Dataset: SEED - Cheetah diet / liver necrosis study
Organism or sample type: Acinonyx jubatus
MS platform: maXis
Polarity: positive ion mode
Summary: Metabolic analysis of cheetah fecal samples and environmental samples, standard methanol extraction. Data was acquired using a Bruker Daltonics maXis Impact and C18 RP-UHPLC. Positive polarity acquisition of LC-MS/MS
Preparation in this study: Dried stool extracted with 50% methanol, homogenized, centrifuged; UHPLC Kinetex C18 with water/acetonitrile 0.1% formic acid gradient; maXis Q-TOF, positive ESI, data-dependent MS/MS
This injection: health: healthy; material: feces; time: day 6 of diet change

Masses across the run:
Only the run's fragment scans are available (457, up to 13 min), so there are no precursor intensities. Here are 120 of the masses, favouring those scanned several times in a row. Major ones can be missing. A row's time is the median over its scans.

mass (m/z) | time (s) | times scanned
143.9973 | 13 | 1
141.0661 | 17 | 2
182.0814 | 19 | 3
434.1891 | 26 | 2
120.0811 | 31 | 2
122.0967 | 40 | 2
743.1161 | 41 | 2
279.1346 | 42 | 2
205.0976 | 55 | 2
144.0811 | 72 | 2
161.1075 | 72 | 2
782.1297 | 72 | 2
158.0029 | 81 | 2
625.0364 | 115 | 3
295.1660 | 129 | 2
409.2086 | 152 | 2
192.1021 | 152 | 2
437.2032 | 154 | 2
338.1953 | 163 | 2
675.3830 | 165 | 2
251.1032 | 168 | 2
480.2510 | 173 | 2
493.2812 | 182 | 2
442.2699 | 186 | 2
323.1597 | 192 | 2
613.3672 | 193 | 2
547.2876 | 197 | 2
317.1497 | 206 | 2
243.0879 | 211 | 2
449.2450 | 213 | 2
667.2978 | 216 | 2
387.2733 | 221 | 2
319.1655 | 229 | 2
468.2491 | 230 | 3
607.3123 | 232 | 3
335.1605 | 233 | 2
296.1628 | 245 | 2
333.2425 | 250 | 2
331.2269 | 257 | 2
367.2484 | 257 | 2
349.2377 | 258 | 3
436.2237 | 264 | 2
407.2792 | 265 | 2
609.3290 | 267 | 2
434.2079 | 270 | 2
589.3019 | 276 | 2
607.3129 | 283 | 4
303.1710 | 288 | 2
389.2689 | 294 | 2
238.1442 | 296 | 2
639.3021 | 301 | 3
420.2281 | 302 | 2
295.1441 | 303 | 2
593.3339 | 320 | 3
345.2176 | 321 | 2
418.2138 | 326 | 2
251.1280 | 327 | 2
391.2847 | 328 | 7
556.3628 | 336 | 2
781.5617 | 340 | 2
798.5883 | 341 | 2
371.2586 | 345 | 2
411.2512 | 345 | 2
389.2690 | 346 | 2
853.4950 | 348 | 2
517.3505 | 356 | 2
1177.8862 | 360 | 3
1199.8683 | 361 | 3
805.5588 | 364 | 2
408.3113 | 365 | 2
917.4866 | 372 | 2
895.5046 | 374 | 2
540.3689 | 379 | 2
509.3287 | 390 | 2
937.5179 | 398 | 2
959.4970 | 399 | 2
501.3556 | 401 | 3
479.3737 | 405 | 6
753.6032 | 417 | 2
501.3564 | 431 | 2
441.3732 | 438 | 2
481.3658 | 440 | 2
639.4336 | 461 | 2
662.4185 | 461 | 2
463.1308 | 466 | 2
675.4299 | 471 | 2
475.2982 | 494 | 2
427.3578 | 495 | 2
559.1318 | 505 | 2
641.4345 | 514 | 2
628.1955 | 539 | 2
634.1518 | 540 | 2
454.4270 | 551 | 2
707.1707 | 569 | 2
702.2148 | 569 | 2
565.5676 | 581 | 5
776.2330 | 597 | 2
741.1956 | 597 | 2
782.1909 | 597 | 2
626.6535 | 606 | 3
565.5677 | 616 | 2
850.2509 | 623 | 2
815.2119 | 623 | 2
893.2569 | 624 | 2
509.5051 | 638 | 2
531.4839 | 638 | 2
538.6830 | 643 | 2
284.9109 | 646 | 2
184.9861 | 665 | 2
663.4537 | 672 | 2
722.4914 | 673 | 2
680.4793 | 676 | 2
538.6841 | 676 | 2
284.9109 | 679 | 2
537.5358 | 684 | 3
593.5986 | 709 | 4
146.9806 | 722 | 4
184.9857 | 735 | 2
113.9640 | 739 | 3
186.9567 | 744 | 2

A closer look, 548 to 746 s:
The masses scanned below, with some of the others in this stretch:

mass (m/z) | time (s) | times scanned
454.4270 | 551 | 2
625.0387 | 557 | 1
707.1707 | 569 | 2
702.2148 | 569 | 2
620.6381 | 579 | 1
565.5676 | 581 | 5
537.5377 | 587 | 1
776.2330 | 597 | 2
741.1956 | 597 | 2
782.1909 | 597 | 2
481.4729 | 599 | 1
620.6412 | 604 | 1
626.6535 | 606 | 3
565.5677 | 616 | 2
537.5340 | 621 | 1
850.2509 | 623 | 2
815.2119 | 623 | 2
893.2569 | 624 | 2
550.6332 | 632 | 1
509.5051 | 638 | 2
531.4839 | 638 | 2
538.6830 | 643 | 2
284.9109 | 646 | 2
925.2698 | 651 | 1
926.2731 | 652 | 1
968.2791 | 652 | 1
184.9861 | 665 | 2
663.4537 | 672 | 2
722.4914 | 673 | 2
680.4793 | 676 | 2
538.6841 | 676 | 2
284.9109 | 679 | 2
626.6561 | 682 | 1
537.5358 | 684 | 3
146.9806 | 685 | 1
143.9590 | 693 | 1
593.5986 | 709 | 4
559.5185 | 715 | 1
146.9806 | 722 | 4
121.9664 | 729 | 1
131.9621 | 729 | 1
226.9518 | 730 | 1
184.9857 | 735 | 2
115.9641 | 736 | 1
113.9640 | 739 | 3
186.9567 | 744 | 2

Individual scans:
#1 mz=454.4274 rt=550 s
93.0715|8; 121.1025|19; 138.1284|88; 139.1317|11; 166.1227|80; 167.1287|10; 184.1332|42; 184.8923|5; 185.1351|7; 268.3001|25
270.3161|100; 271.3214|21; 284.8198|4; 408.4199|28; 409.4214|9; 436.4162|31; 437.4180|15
Tentatively 10-(octadecylamino)-10-oxodecanoic acid, CCCCCCCCCCCCCCCCCCNC(=O)CCCCCCCCC(=O)O or a related isomer (C28H55NO3, [M+H]+). Likely class: Fatty Acyls.
Fragment ions: 436.4162: C28H54NO2+ (H2O lost) | 408.4199: C27H54NO+ (CH2O2 lost) | 270.3161: C18H40N+ (C10H16O3 lost) | 268.3001: C18H38N+ (C10H18O3 lost) | 184.1332: C10H18NO2+ | 166.1227: C10H16NO+ | 138.1284: C9H16N+ | 121.1025: C9H13+

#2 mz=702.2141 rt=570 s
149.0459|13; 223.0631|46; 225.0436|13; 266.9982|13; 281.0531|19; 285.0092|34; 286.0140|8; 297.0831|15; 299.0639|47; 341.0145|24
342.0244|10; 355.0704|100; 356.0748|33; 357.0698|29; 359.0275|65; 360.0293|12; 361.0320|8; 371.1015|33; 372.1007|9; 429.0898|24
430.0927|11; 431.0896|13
Small ions: 149.0459 C6H5N4O+.

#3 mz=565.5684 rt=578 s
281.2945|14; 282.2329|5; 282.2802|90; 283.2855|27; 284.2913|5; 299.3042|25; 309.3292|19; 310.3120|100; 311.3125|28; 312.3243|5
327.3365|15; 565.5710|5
Ion formula probably C36H73N2O2+. This spectrum alone may not be enough to confirm it.
Structure candidates for C36H72N2O2 [M+H]+, most likely first: N-[2-(hexadecanoylamino)ethyl]octadecanamide, CCCCCCCCCCCCCCCCCC(=O)NCCNC(=O)CCCCCCCCCCCCCCC: 0.11 | CCCCCCCCCCCCCCCC(=O)NCCN(CC)C(=O)CCCCCCCCCCCCCCC (in silico): 0.05 | other: 0.84
Fragment ions: 565.5710: precursor | 310.3120: C20H40NO+ | 282.2802: C18H36NO+

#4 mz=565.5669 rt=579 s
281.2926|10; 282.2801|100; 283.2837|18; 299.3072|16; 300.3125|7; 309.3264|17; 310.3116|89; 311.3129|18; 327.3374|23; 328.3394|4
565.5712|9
Likely N-[2-(hexadecanoylamino)ethyl]octadecanamide, CCCCCCCCCCCCCCCCCC(=O)NCCNC(=O)CCCCCCCCCCCCCCC or a close isomer (C36H72N2O2, [M+H]+). Likely class: Fatty Acyls.
Fragment ions: 565.5712: precursor | 327.3374: C20H43N2O+ | 310.3116: C20H40NO+ | 309.3264: C20H41N2+ | 299.3072: C18H39N2O+ | 282.2801: C18H36NO+

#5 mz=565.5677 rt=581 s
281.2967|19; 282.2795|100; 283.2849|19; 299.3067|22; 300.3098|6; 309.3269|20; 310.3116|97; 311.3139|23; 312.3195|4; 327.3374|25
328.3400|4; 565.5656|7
Likely N-[2-(hexadecanoylamino)ethyl]octadecanamide, CCCCCCCCCCCCCCCCCC(=O)NCCNC(=O)CCCCCCCCCCCCCCC or a close isomer (C36H72N2O2, [M+H]+). Likely class: Fatty Acyls.
Fragment ions: 565.5656: precursor | 327.3374: C20H43N2O+ | 310.3116: C20H40NO+ | 309.3269: C20H41N2+ | 299.3067: C18H39N2O+ | 282.2795: C18H36NO+ | 281.2967: C18H37N2+

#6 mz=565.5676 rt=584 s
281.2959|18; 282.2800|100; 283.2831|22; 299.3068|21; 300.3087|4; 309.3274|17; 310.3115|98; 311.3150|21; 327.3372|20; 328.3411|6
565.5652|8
Likely N-[2-(hexadecanoylamino)ethyl]octadecanamide, CCCCCCCCCCCCCCCCCC(=O)NCCNC(=O)CCCCCCCCCCCCCCC or a close isomer (C36H72N2O2, [M+H]+). Likely class: Fatty Acyls.
Fragment ions: 565.5652: precursor | 327.3372: C20H43N2O+ | 310.3115: C20H40NO+ | 309.3274: C20H41N2+ | 299.3068: C18H39N2O+ | 282.2800: C18H36NO+ | 281.2959: C18H37N2+

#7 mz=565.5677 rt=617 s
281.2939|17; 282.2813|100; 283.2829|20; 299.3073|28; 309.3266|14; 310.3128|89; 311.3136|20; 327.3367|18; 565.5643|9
Ion formula probably C36H73N2O2+. This spectrum alone may not be enough to confirm it.

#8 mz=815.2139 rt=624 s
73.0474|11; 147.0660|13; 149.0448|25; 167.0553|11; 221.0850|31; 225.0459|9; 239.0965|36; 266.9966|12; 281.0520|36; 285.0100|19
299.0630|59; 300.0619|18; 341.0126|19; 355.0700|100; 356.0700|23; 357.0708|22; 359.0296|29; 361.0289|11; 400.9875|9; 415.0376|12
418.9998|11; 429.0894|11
Small ions: 149.0448 C5H9O5+, 147.0660 C6H11O4+.

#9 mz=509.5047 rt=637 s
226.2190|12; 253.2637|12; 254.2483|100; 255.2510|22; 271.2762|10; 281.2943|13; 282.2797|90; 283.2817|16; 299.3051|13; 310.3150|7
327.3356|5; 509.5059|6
Likely N-[2-(tetradecanoylamino)ethyl]hexadecanamide, CCCCCCCCCCCCCCCC(=O)NCCNC(=O)CCCCCCCCCCCCC or a close isomer (C32H64N2O2, [M+H]+). A better scan would help confirm this.
Fragment ions: 509.5059: precursor | 282.2797: C18H36NO+ | 254.2483: C16H32NO+ | 253.2637: C16H33N2+

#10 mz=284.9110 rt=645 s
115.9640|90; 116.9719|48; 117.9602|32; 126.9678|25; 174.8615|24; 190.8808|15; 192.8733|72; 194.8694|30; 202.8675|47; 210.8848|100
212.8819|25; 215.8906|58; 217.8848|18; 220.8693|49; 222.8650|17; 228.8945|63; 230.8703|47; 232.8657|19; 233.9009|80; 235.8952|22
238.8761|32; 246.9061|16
Reads as inorganic or metal-containing ion.

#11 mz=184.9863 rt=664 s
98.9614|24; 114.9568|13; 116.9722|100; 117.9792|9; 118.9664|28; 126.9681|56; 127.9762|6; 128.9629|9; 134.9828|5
Reads as inorganic or metal-containing ion.

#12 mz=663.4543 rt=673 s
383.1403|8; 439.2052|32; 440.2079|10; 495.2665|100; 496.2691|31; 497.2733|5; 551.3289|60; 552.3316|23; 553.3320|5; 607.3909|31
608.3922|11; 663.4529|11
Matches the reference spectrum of Tris(2,4-di-tert-butylphenyl)phosphate. Formula C42H63O4P, ion [M+H]+, structure CC(C)(C)c1ccc(OP(=O)(Oc2ccc(C(C)(C)C)cc2C(C)(C)C)Oc2ccc(C(C)(C)C)cc2C(C)(C)C)c(C(C)(C)C)c1.
Fragment ions: 663.4529: precursor | 607.3909: C38H56O4P+ (C4H8 lost) | 551.3289: C34H48O4P+ (C8H16 lost) | 495.2665: C30H40O4P+ (C12H24 lost) | 439.2052: C26H32O4P+ | 383.1403: C22H24O4P+

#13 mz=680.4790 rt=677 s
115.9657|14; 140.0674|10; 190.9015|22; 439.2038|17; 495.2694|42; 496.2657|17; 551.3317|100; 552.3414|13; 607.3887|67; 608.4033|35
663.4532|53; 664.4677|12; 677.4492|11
Appears at about the same time as scan 12, and the two masses fit one molecule, C42H63O4P, as [M+H]+ there and [M+NH4]+ here. The ion is then C42H67NO4P+.

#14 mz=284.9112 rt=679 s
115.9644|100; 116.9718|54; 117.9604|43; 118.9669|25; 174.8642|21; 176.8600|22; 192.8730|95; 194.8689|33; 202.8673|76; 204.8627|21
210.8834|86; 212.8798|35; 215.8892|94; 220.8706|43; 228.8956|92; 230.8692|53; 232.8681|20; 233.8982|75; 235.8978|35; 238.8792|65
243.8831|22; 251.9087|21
Reads as inorganic or metal-containing ion.

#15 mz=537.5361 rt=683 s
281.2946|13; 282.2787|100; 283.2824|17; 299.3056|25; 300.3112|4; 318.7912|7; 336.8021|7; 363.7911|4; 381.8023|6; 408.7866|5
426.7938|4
Composition C34H69N2O2+; not identified further.

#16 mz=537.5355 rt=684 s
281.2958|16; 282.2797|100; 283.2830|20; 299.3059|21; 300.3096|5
Tentatively N-[2-(hexadecanoylamino)ethyl]hexadecanamide, CCCCCCCCCCCCCCCC(=O)NCCNC(=O)CCCCCCCCCCCCCCC or a related isomer (C34H68N2O2, [M+H]+). Likely class: Fatty Acyls.
Fragment ions: 299.3059: C18H39N2O+ | 282.2797: C18H36NO+ | 281.2958: C18H37N2+

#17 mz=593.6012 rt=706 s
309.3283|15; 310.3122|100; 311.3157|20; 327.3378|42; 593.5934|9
Composition C38H77N2O2+; not identified further.

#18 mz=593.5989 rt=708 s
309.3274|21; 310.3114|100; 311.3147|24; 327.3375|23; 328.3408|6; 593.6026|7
Likely CCCCCCCCCCCCCCCCCC(=O)NCCNC(=O)CCCCCCCCCCCCCCCCC or a close isomer (C38H76N2O2, [M+H]+). Likely class: Fatty Acyls.
Fragment ions: 593.6026: precursor | 327.3375: C20H43N2O+ | 310.3114: C20H40NO+ | 309.3274: C20H41N2+

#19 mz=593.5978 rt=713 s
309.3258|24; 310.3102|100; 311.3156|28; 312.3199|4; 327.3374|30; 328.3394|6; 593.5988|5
Likely CCCCCCCCCCCCCCCCCC(=O)NCCNC(=O)CCCCCCCCCCCCCCCCC or a close isomer (C38H76N2O2, [M+H]+). Likely class: Fatty Acyls.
Fragment ions: 593.5988: precursor | 327.3374: C20H43N2O+ | 310.3102: C20H40NO+

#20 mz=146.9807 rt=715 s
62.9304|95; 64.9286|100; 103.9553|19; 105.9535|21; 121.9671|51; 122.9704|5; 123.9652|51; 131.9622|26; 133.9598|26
Reads as inorganic or metal-containing ion.

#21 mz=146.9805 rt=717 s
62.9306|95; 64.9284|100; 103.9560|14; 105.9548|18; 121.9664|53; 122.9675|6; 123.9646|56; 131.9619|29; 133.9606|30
Reads as inorganic or metal-containing ion.

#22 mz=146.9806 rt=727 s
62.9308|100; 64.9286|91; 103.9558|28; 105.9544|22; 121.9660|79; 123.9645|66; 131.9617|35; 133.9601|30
Reads as inorganic or metal-containing ion.

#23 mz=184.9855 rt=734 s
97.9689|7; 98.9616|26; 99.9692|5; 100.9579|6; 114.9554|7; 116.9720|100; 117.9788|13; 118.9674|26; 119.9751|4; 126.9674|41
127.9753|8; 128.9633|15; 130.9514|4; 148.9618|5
Reads as inorganic or metal-containing ion.

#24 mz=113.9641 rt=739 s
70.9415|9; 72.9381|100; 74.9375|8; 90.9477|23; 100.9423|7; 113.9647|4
Reads as inorganic or metal-containing ion.

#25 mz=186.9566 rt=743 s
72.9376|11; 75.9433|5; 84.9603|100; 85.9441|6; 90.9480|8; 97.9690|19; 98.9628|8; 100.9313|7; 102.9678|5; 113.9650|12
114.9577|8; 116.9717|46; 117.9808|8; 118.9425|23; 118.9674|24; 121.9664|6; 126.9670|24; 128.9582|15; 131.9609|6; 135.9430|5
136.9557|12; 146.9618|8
Reads as inorganic or metal-containing ion.

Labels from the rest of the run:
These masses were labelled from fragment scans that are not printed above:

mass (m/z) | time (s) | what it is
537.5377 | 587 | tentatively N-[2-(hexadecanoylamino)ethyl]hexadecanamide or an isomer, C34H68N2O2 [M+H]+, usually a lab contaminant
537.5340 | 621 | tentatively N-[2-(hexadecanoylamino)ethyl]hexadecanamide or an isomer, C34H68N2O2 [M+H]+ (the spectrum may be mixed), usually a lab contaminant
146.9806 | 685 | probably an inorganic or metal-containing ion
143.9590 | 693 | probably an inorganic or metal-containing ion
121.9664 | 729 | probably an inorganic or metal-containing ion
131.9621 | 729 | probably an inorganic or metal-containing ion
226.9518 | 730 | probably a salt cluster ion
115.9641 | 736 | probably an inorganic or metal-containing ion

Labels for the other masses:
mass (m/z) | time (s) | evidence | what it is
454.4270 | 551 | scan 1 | tentatively 10-(octadecylamino)-10-oxodecanoic acid or an isomer, C28H55NO3 [M+H]+, usually a lab contaminant
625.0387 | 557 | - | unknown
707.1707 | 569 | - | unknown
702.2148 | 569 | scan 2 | unknown
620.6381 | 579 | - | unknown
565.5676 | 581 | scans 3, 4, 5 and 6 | likely N-[2-(hexadecanoylamino)ethyl]octadecanamide or an isomer, C36H72N2O2 [M+H]+, usually a lab contaminant
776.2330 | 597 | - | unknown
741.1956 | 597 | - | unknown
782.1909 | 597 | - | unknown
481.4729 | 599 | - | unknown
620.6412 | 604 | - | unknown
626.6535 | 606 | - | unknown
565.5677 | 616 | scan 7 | tentatively C36H73N2O2+
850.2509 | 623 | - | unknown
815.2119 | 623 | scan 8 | unknown
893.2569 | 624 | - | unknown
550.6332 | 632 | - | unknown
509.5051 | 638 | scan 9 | likely N-[2-(tetradecanoylamino)ethyl]hexadecanamide or an isomer, C32H64N2O2 [M+H]+, usually a lab contaminant
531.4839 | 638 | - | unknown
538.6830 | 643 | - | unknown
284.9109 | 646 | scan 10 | probably an inorganic or metal-containing ion
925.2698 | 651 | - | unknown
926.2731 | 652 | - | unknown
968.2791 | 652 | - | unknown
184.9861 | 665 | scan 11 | probably an inorganic or metal-containing ion
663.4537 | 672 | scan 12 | putatively Tris(2,4-di-tert-butylphenyl)phosphate, C42H63O4P [M+H]+, usually a lab contaminant
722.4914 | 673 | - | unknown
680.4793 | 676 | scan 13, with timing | probably [M+NH4]+ of the molecule that gives 663.4537 (putatively Tris(2,4-di-tert-butylphenyl)phosphate), usually a lab contaminant
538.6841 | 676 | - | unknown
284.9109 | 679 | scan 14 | probably an inorganic or metal-containing ion
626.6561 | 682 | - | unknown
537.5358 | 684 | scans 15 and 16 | tentatively N-[2-(hexadecanoylamino)ethyl]hexadecanamide or an isomer, C34H68N2O2 [M+H]+, usually a lab contaminant
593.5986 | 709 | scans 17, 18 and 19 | likely CCCCCCCCCCCCCCCCCC(=O)NCCNC(=O)CCCCCCCCCCCCCCCCC or an isomer, C38H76N2O2 [M+H]+, usually a lab contaminant
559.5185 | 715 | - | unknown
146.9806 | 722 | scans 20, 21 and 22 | probably an inorganic or metal-containing ion
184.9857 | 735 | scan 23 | probably an inorganic or metal-containing ion
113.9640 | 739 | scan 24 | probably an inorganic or metal-containing ion
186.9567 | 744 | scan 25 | probably an inorganic or metal-containing ion

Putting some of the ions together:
- At 672 s, 2 masses probably come from one molecule, putatively Tris(2,4-di-tert-butylphenyl)phosphate (C42H63O4P), usually a lab contaminant: 663.4537 [M+H]+ and 680.4793 [M+NH4]+.